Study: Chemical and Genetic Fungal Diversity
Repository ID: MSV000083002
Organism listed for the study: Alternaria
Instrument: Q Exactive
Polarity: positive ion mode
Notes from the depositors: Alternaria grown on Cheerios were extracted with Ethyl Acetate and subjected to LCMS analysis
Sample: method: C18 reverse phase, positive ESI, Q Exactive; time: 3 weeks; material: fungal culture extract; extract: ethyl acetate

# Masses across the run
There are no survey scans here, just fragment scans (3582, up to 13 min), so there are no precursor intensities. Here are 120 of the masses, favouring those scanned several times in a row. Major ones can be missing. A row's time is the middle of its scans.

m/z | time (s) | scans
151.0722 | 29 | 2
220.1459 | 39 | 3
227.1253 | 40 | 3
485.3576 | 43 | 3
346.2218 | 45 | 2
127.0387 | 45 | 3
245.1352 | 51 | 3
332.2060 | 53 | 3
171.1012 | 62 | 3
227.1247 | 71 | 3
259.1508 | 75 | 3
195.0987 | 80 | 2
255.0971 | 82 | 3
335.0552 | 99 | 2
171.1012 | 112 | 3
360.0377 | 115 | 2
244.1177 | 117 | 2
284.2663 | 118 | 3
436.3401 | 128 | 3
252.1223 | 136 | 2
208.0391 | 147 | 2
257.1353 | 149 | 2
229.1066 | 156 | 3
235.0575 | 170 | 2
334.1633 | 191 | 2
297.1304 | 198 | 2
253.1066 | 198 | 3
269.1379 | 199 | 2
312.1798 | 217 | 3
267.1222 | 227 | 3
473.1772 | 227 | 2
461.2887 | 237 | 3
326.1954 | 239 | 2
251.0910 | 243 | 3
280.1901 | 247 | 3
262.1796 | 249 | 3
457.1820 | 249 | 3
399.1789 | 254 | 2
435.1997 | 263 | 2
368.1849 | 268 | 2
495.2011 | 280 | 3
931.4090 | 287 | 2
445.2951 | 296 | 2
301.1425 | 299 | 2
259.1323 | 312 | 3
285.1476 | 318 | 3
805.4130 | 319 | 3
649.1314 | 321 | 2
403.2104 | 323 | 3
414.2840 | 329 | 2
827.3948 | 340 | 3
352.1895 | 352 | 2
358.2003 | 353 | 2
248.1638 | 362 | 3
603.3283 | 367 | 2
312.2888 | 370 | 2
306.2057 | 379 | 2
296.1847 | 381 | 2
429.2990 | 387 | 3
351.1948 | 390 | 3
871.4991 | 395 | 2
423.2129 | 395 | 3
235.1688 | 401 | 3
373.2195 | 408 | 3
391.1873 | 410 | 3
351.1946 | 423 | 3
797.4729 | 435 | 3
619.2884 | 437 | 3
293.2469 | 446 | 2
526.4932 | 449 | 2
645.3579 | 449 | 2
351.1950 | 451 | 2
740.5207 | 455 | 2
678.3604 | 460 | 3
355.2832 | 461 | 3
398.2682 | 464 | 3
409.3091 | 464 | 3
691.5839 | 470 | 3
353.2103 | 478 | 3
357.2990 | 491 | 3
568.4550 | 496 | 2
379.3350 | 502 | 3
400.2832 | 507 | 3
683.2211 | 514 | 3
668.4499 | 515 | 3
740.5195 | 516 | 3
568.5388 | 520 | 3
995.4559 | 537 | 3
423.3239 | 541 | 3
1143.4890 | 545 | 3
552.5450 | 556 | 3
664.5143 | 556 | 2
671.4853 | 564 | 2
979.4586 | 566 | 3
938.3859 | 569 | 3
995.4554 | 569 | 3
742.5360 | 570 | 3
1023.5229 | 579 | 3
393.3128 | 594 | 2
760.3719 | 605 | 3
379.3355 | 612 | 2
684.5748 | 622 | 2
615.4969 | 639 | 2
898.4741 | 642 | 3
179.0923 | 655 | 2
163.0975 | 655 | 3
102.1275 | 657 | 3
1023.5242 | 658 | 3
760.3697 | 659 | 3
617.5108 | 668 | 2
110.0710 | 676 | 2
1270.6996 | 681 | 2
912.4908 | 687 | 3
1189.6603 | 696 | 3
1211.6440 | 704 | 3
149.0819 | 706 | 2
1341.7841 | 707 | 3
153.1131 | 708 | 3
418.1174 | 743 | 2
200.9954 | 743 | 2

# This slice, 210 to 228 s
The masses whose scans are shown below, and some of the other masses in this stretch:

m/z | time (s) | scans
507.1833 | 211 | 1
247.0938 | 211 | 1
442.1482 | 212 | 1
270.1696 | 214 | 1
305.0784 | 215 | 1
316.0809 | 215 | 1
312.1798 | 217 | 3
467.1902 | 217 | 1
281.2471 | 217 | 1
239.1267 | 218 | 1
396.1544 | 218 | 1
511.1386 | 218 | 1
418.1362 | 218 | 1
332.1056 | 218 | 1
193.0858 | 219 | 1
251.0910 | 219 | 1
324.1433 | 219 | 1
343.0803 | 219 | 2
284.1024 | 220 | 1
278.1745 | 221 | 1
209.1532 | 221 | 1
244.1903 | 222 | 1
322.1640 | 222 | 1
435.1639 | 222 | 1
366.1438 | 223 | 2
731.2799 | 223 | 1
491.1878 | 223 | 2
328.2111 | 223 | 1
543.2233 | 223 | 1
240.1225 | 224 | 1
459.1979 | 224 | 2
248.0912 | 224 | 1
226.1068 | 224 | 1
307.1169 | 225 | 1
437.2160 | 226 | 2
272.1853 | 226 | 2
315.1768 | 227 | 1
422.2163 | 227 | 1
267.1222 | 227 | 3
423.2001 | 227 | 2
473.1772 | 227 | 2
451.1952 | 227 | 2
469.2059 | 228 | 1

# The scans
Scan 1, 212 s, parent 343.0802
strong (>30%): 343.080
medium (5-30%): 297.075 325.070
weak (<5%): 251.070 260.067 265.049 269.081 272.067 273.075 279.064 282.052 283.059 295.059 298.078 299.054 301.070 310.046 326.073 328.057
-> C18H15O7+; most likely C18H14O7 as [M+H]+. No structure assigned.
Chance of each structure for C18H14O7 [M+H]+:
O=C1CC(O)Cc2c1c(O)c1c(O)c3c(cc1c2O)OC1OC=CC31 (13%)
other (87%)
Fragment ions:
343.080 = precursor
328.057 = C17H12O7+•
325.070 = C18H13O6+ loss of H2O
301.070 = C16H13O6+ loss of C2H2O
297.075 = C17H13O5+ loss of CH2O2
295.059 = C17H11O5+ loss of CH4O2
283.059 = C16H11O5+ loss of C2H4O2
279.064 = C17H11O4+ loss of CH2O2 + H2O
273.075 = C15H13O5+ loss of C3H2O2

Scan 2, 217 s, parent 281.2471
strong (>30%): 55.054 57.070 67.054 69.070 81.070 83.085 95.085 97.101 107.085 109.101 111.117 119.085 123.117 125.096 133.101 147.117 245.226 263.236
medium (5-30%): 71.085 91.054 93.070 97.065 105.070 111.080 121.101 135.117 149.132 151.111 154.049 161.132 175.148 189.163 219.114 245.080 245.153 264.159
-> Composition C18H33O2+; not identified further.
Fragment ions:
263.236 = C18H31O+ loss of H2O
245.226 = C18H29+ loss of 2 H2O
151.111 = C10H15O+
149.132 = C11H17+
147.117 = C11H15+
135.117 = C10H15+
133.101 = C10H13+
125.096 = C8H13O+
123.117 = C9H15+
121.101 = C9H13+
119.085 = C9H11+
111.117 = C8H15+
111.080 = C7H11O+
109.101 = C8H13+
107.085 = C8H11+
105.070 = C8H9+
97.101 = C7H13+
97.065 = C6H9O+
95.085 = C7H11+
93.070 = C7H9+
91.054 = C7H7+
83.085 = C6H11+
81.070 = C6H9+
71.085 = C5H11+
69.070 = C5H9+
67.054 = C5H7+
57.070 = C4H9+
55.054 = C4H7+

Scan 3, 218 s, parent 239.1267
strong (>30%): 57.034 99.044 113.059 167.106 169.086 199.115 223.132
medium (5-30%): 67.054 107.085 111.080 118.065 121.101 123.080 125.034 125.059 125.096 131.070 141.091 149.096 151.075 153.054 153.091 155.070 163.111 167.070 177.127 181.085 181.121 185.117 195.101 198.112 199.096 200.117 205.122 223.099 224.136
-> Best ion formula, uncertain: C13H19O4+.
Fragment ions:
199.096 = C10H15O4+ loss of C3H4
195.101 = C11H15O3+ loss of C2H4O
185.117 = C10H17O3+ loss of C3H2O
181.121 = C11H17O2+ loss of C2H2O2
181.085 = C10H13O3+ loss of C3H6O
177.127 = C12H17O+ loss of CH2O3
169.086 = C9H13O3+ loss of C4H6O
167.106 = C10H15O2+ loss of C3H4O2
167.070 = C9H11O3+ loss of C4H8O
163.111 = C11H15O+ loss of C2H4O3
155.070 = C8H11O3+ loss of C5H8O
153.091 = C9H13O2+ loss of C4H6O2
153.054 = C8H9O3+ loss of C5H10O
151.075 = C9H11O2+ loss of C4H8O2
149.096 = C10H13O+ loss of C3H6O3
141.091 = C8H13O2+ loss of C5H6O2
131.070 = C6H11O3+
125.096 = C8H13O+
125.059 = C7H9O2+
123.080 = C8H11O+
121.101 = C9H13+
113.059 = C6H9O2+
111.080 = C7H11O+
107.085 = C8H11+
99.044 = C5H7O2+
67.054 = C5H7+
57.034 = C3H5O+

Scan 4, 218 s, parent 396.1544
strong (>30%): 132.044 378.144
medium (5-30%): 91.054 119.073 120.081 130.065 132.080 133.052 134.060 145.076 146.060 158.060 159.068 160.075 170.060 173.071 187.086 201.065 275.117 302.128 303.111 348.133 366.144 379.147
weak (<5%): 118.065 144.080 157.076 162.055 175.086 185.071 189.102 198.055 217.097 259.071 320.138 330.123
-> C21H22N3O5+; most likely C21H21N3O5 as [M+H]+. No structure assigned.
Fragment ions:
378.144 = C21H20N3O4+ loss of H2O
366.144 = C20H20N3O4+ loss of CH2O
348.133 = C20H18N3O3+ loss of CH4O2
330.123 = C20H16N3O2+
320.138 = C19H18N3O2+ loss of C2H4O3
302.128 = C19H16N3O+ loss of C2H6O4
275.117 = C18H15N2O+
217.097 = C12H13N2O2+
201.065 = C11H9N2O2+
187.086 = C11H11N2O+
173.071 = C10H9N2O+
170.060 = C11H8NO+
160.075 = C10H10NO+
158.060 = C10H8NO+
146.060 = C9H8NO+
145.076 = C9H9N2+
134.060 = C8H8NO+
133.052 = C8H7NO+•
132.080 = C9H10N+
132.044 = C8H6NO+
130.065 = C9H8N+
120.081 = C8H10N+
118.065 = C8H8N+
91.054 = C7H7+

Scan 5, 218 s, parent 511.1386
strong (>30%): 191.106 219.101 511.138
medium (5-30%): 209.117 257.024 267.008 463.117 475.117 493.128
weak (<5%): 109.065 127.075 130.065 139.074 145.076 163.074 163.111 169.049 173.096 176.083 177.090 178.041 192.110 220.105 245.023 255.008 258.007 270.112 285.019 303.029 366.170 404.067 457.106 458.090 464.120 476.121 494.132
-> Precursor loses H2O to 493.128, 2 H2O to 475.117. Fragments with one fitting formula: 163.111 C11H15O+. No formula scored well. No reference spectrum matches.

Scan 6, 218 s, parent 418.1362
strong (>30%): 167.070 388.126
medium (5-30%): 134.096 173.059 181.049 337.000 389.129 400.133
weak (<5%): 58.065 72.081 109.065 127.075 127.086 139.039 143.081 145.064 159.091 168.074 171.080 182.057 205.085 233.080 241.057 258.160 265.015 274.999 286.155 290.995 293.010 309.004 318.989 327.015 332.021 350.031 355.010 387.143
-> Elutes with scan 4, and together they fit one molecule, C21H21N3O5, as [M+H]+ there and [M+Na]+ here. The ion is then C21H21N3NaO5+.
Fragment ions:
388.126 = C20H19N3NaO4+ loss of CH2O
233.080 = C13H13O4+
181.049 = C9H9O4+
173.059 = C11H9O2+
167.070 = C9H11O3+
134.096 = C9H12N+
127.086 = C6H11N2O+

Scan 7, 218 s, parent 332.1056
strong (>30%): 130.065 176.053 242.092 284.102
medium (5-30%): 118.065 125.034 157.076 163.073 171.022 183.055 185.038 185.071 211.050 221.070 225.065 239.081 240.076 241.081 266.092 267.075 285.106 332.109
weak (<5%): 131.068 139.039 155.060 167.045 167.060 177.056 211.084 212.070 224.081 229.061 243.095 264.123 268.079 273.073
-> C16H18N3O3S+; most likely C16H17N3O3S as [M+H]+. No structure assigned. Class: Indoles and derivatives.
Chance of each structure for C16H17N3O3S [M+H]+:
CSC1(Cc2c[nH]c3ccccc23)NC(=O)C(C(C)=O)NC1=O (in silico) (11%)
CSC1(CO)C(=O)NC(=Cc2c[nH]c3ccccc23)C(=O)N1C (5%)
other (84%)
Fragment ions:
332.109 = precursor
284.102 = C15H14N3O3+ loss of CH4S
267.075 = C15H11N2O3+
266.092 = C15H12N3O2+
242.092 = C13H12N3O2+ loss of C3H6OS
240.076 = C13H10N3O2+ loss of C3H8OS
239.081 = C14H11N2O2+ loss of C2H7NOS
225.065 = C13H9N2O2+
221.070 = C14H9N2O+
211.050 = C12H7N2O2+
185.071 = C11H9N2O+
183.055 = C11H7N2O+
176.053 = C10H10NS+
157.076 = C10H9N2+
130.065 = C9H8N+
125.034 = C5H5N2O2+
118.065 = C8H8N+

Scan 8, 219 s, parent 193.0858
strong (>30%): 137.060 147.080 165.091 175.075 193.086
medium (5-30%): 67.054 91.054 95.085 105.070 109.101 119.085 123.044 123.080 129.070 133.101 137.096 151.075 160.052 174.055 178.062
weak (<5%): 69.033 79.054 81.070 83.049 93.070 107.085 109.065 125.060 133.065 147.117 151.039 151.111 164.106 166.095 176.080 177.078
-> Composition C11H13O3+; not identified further.
Fragment ions:
193.086 = precursor
178.062 = C10H10O3+•
175.075 = C11H11O2+ loss of H2O
165.091 = C10H13O2+ loss of CO
151.075 = C9H11O2+ loss of C2H2O
151.039 = C8H7O3+ loss of C3H6
147.080 = C10H11O+ loss of CH2O2
137.096 = C9H13O+ loss of C2O2
137.060 = C8H9O2+ loss of C3H4O
133.065 = C9H9O+ loss of C2H4O2
129.070 = C10H9+ loss of CH2O2 + H2O
125.060 = C7H9O2+ loss of C4H4O
123.080 = C8H11O+ loss of C3H2O2
123.044 = C7H7O2+ loss of C4H6O
119.085 = C9H11+ loss of C2H2O3
109.101 = C8H13+ loss of C3O3
109.065 = C7H9O+ loss of C4H4O2
107.085 = C8H11+ loss of C3H2O3
105.070 = C8H9+ loss of C3H4O3
95.085 = C7H11+ loss of C4H2O3
93.070 = C7H9+
91.054 = C7H7+
83.049 = C5H7O+
81.070 = C6H9+
79.054 = C6H7+
69.033 = C4H5O+
67.054 = C5H7+

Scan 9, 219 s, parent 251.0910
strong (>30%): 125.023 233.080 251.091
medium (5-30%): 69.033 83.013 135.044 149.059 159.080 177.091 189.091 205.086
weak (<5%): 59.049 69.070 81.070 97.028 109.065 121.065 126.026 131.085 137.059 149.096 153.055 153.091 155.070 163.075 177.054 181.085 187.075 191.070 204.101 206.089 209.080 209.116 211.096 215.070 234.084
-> Composition C13H15O5+; not identified further.
Fragment ions:
251.091 = precursor
233.080 = C13H13O4+ loss of H2O
215.070 = C13H11O3+ loss of 2 H2O
209.080 = C11H13O4+ loss of C2H2O
205.086 = C12H13O3+ loss of CH2O2
191.070 = C11H11O3+ loss of C2H4O2
189.091 = C12H13O2+ loss of CH2O3
181.085 = C10H13O3+ loss of C3H2O2
177.091 = C11H13O2+ loss of C2H2O3
177.054 = C10H9O3+ loss of C3H6O2
163.075 = C10H11O2+ loss of C3H4O3
159.080 = C11H11O+ loss of C2H4O4
149.059 = C9H9O2+
135.044 = C8H7O2+
131.085 = C10H11+
125.023 = C6H5O3+
121.065 = C8H9O+
109.065 = C7H9O+
83.013 = C4H3O2+
69.033 = C4H5O+

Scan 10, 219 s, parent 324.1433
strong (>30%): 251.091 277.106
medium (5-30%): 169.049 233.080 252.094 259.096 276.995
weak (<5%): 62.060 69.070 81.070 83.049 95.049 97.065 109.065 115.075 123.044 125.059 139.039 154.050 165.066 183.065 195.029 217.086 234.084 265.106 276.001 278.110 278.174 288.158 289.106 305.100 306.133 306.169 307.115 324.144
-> Best ion formula, uncertain: C16H22NO6+.
Fragment ions:
324.144 = precursor
277.106 = C15H17O5+ loss of CH5NO
259.096 = C15H15O4+
251.091 = C13H15O5+ loss of C3H7NO
233.080 = C13H13O4+ loss of C3H9NO2
169.049 = C8H9O4+

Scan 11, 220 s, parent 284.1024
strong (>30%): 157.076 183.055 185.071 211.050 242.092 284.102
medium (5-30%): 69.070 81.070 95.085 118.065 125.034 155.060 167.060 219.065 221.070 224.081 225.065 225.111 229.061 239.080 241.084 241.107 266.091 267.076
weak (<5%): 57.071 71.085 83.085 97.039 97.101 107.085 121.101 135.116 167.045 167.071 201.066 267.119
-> Composition C15H14N3O3+; not identified further.
Fragment ions:
284.102 = precursor
267.076 = C15H11N2O3+ loss of NH3
266.091 = C15H12N3O2+ loss of H2O
242.092 = C13H12N3O2+ loss of C2H2O
241.084 = C13H11N3O2+•
239.080 = C14H11N2O2+ loss of CH3NO
229.061 = C12H9N2O3+ loss of C3H5N
225.065 = C13H9N2O2+ loss of C2H5NO
224.081 = C13H10N3O+ loss of C2H4O2
221.070 = C14H9N2O+ loss of CH5NO2
211.050 = C12H7N2O2+ loss of C3H7NO
201.066 = C11H9N2O2+ loss of C4H5NO
185.071 = C11H9N2O+ loss of C4H5NO2
183.055 = C11H7N2O+
167.060 = C11H7N2+
167.045 = C7H7N2O3+
157.076 = C10H9N2+
155.060 = C10H7N2+
125.034 = C5H5N2O2+
118.065 = C8H8N+
97.039 = C4H5N2O+
81.070 = C6H9+
69.070 = C5H9+

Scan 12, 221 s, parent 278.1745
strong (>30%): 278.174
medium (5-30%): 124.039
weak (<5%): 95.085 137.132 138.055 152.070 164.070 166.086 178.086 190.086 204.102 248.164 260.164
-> C16H24NO3+; most likely C16H23NO3 as [M+H]+. No structure assigned.
Fragment ions:
278.174 = precursor
260.164 = C16H22NO2+ loss of H2O
248.164 = C15H22NO2+ loss of CH2O
204.102 = C12H14NO2+ loss of C4H10O
190.086 = C11H12NO2+ loss of C5H12O
178.086 = C10H12NO2+
166.086 = C9H12NO2+
164.070 = C9H10NO2+
152.070 = C8H10NO2+
138.055 = C7H8NO2+
137.132 = C10H17+
124.039 = C6H6NO2+
95.085 = C7H11+

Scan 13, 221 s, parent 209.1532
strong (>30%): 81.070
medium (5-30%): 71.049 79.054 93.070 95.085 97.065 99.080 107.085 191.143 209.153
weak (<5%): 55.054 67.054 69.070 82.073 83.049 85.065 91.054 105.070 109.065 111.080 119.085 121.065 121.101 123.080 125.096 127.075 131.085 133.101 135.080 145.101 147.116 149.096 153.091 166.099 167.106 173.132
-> Composition C13H21O2+; not identified further.
Fragment ions:
209.153 = precursor
191.143 = C13H19O+ loss of H2O
131.085 = C10H11+
107.085 = C8H11+
105.070 = C8H9+
99.080 = C6H11O+
97.065 = C6H9O+
95.085 = C7H11+
93.070 = C7H9+
91.054 = C7H7+
81.070 = C6H9+
79.054 = C6H7+
71.049 = C4H7O+

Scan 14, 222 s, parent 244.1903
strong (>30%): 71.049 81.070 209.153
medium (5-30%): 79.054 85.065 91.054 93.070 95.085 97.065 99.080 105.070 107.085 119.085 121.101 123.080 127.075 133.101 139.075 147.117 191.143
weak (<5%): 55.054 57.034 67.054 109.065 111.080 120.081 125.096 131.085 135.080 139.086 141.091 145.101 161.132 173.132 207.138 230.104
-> C13H26NO3+; most likely C13H22O3 as [M+NH4]+. No structure assigned.
Fragment ions:
209.153 = C13H21O2+ loss of H2O + NH3
191.143 = C13H19O+ loss of 2 H2O + NH3
173.132 = C13H17+
161.132 = C12H17+
147.117 = C11H15+
145.101 = C11H13+
141.091 = C8H13O2+
133.101 = C10H13+
131.085 = C10H11+
127.075 = C7H11O2+
123.080 = C8H11O+
121.101 = C9H13+
119.085 = C9H11+
111.080 = C7H11O+
109.065 = C7H9O+
107.085 = C8H11+
105.070 = C8H9+
99.080 = C6H11O+
97.065 = C6H9O+
95.085 = C7H11+
93.070 = C7H9+
91.054 = C7H7+
85.065 = C5H9O+
81.070 = C6H9+
79.054 = C6H7+
71.049 = C4H7O+
67.054 = C5H7+

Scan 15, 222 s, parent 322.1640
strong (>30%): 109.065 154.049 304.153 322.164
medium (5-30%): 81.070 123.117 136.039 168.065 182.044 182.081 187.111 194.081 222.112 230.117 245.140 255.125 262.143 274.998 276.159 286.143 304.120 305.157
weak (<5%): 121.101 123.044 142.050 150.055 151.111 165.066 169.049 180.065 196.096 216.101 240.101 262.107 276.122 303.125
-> C17H24NO5+; most likely C17H23NO5 as [M+H]+. No structure assigned.
Fragment ions:
322.164 = precursor
304.153 = C17H22NO4+ loss of H2O
286.143 = C17H20NO3+ loss of 2 H2O
276.159 = C16H22NO3+ loss of CH2O2
262.143 = C15H20NO3+ loss of C2H4O2
230.117 = C14H16NO2+ loss of C3H8O3
222.112 = C12H16NO3+
216.101 = C13H14NO2+
194.081 = C10H12NO3+
187.111 = C13H15O+
182.081 = C9H12NO3+
182.044 = C8H8NO4+
180.065 = C9H10NO3+
168.065 = C8H10NO3+
154.049 = C7H8NO3+
142.050 = C6H8NO3+
136.039 = C7H6NO2+
123.117 = C9H15+
121.101 = C9H13+
109.065 = C7H9O+
81.070 = C6H9+

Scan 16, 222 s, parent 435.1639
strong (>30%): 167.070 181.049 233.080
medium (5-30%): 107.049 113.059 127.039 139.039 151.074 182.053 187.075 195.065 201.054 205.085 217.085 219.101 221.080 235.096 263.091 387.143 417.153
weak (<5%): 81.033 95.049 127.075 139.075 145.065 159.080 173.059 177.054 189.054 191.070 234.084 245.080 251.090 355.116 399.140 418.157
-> C22H27O9+; most likely C22H26O9 as [M+H]+. No structure assigned.
Chance of each structure for C22H26O9 [M+H]+:
Ciwujiatone, COc1cc(C(=O)C2COC(c3cc(OC)c(O)c(OC)c3)C2CO)cc(OC)c1O (45%)
COc1cc(C2OCC3C2COC3(O)c2cc(OC)c(O)c(OC)c2)cc(OC)c1O (in silico) (3%)
other (52%)
Fragment ions:
417.153 = C22H25O8+ loss of H2O
387.143 = C21H23O7+ loss of CH4O2
355.116 = C20H19O6+
263.091 = C14H15O5+
251.090 = C13H15O5+
235.096 = C13H15O4+
233.080 = C13H13O4+
221.080 = C12H13O4+
219.101 = C13H15O3+
217.085 = C13H13O3+
205.085 = C12H13O3+
201.054 = C12H9O3+
195.065 = C10H11O4+
189.054 = C11H9O3+
187.075 = C12H11O2+
181.049 = C9H9O4+
173.059 = C11H9O2+
167.070 = C9H11O3+
159.080 = C11H11O+
151.074 = C9H11O2+
145.065 = C10H9O+
139.075 = C8H11O2+
139.039 = C7H7O3+
127.039 = C6H7O3+
113.059 = C6H9O2+
107.049 = C7H7O+
81.033 = C5H5O+

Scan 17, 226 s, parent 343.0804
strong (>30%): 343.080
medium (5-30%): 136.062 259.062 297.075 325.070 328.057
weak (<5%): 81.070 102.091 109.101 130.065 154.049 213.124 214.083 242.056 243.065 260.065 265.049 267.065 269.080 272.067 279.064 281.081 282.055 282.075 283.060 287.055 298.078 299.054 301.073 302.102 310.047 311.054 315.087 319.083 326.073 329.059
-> C18H15O7+; most likely C18H14O7 as [M+H]+. No structure assigned.
Fragment ions:
343.080 = precursor
328.057 = C17H12O7+•
325.070 = C18H13O6+ loss of H2O
297.075 = C17H13O5+ loss of CH2O2
281.081 = C17H13O4+ loss of CH2O3
267.065 = C16H11O4+ loss of C2H4O3
265.049 = C16H9O4+ loss of C2H6O3

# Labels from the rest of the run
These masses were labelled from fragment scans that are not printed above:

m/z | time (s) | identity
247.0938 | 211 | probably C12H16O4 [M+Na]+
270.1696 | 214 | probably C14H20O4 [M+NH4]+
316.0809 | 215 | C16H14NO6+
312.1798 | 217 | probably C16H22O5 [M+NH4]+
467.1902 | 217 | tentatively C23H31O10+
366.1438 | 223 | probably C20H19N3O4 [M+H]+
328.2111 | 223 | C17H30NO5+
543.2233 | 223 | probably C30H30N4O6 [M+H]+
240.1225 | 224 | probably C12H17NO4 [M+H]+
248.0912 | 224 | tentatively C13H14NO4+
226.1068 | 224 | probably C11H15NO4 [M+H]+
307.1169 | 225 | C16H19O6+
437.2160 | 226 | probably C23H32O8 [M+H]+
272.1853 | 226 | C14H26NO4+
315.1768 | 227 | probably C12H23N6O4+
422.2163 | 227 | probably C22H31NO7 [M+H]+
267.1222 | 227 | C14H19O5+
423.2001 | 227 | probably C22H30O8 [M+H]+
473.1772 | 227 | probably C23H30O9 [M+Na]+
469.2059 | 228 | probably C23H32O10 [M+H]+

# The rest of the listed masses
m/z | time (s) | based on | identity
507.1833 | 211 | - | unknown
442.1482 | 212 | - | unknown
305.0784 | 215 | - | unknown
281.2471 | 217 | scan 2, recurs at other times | C18H33O2+ (perhaps background, or a peak's tail)
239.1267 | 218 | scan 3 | tentatively C13H19O4+
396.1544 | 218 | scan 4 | probably C21H21N3O5 [M+H]+
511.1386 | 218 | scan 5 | unknown
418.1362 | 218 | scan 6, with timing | probably [M+Na]+ of the molecule that gives 396.1544 (C21H21N3O5)
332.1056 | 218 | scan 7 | probably C16H17N3O3S [M+H]+
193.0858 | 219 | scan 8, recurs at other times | C11H13O3+ (perhaps background, or a peak's tail)
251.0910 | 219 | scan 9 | C13H15O5+
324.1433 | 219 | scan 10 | tentatively C16H22NO6+
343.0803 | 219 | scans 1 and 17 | probably C18H14O7 [M+H]+
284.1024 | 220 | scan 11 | C15H14N3O3+
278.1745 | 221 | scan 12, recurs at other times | probably C16H23NO3 [M+H]+ (perhaps background, or a peak's tail)
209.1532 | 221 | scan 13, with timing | probably [M+H-H2O]+ of the molecule that gives 244.1903 (C13H22O3)
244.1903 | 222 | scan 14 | probably C13H22O3 [M+NH4]+
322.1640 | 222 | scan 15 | probably C17H23NO5 [M+H]+
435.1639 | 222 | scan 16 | probably C22H26O9 [M+H]+
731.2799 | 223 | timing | probably [2M+H]+ of the molecule that gives 366.1438 (C20H19N3O4)
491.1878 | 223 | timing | probably [M+Na]+ of the molecule that gives 469.2059 (C23H32O10)
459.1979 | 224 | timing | probably [M+Na]+ of the molecule that gives 437.2160 (C23H32O8)
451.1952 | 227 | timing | probably [M+H-H2O]+ of the molecule that gives 469.2059 (C23H32O10)

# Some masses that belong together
- At 218 s, 2 masses probably come from one molecule, C21H21N3O5: 396.1544 [M+H]+ and 418.1362 [M+Na]+.
- At 222 s, 2 masses probably come from one molecule, C13H22O3: 244.1903 [M+NH4]+ and 209.1532 [M+H-H2O]+.
- At 223 s, 2 masses probably come from one molecule, C20H19N3O4: 366.1438 [M+H]+ and 731.2799 [2M+H]+.
- At 226 s, 2 masses probably come from one molecule, C23H32O8: 437.2160 [M+H]+ and 459.1979 [M+Na]+.
- At 228 s, 3 masses probably come from one molecule, C23H32O10: 469.2059 [M+H]+, 491.1878 [M+Na]+ and 451.1952 [M+H-H2O]+.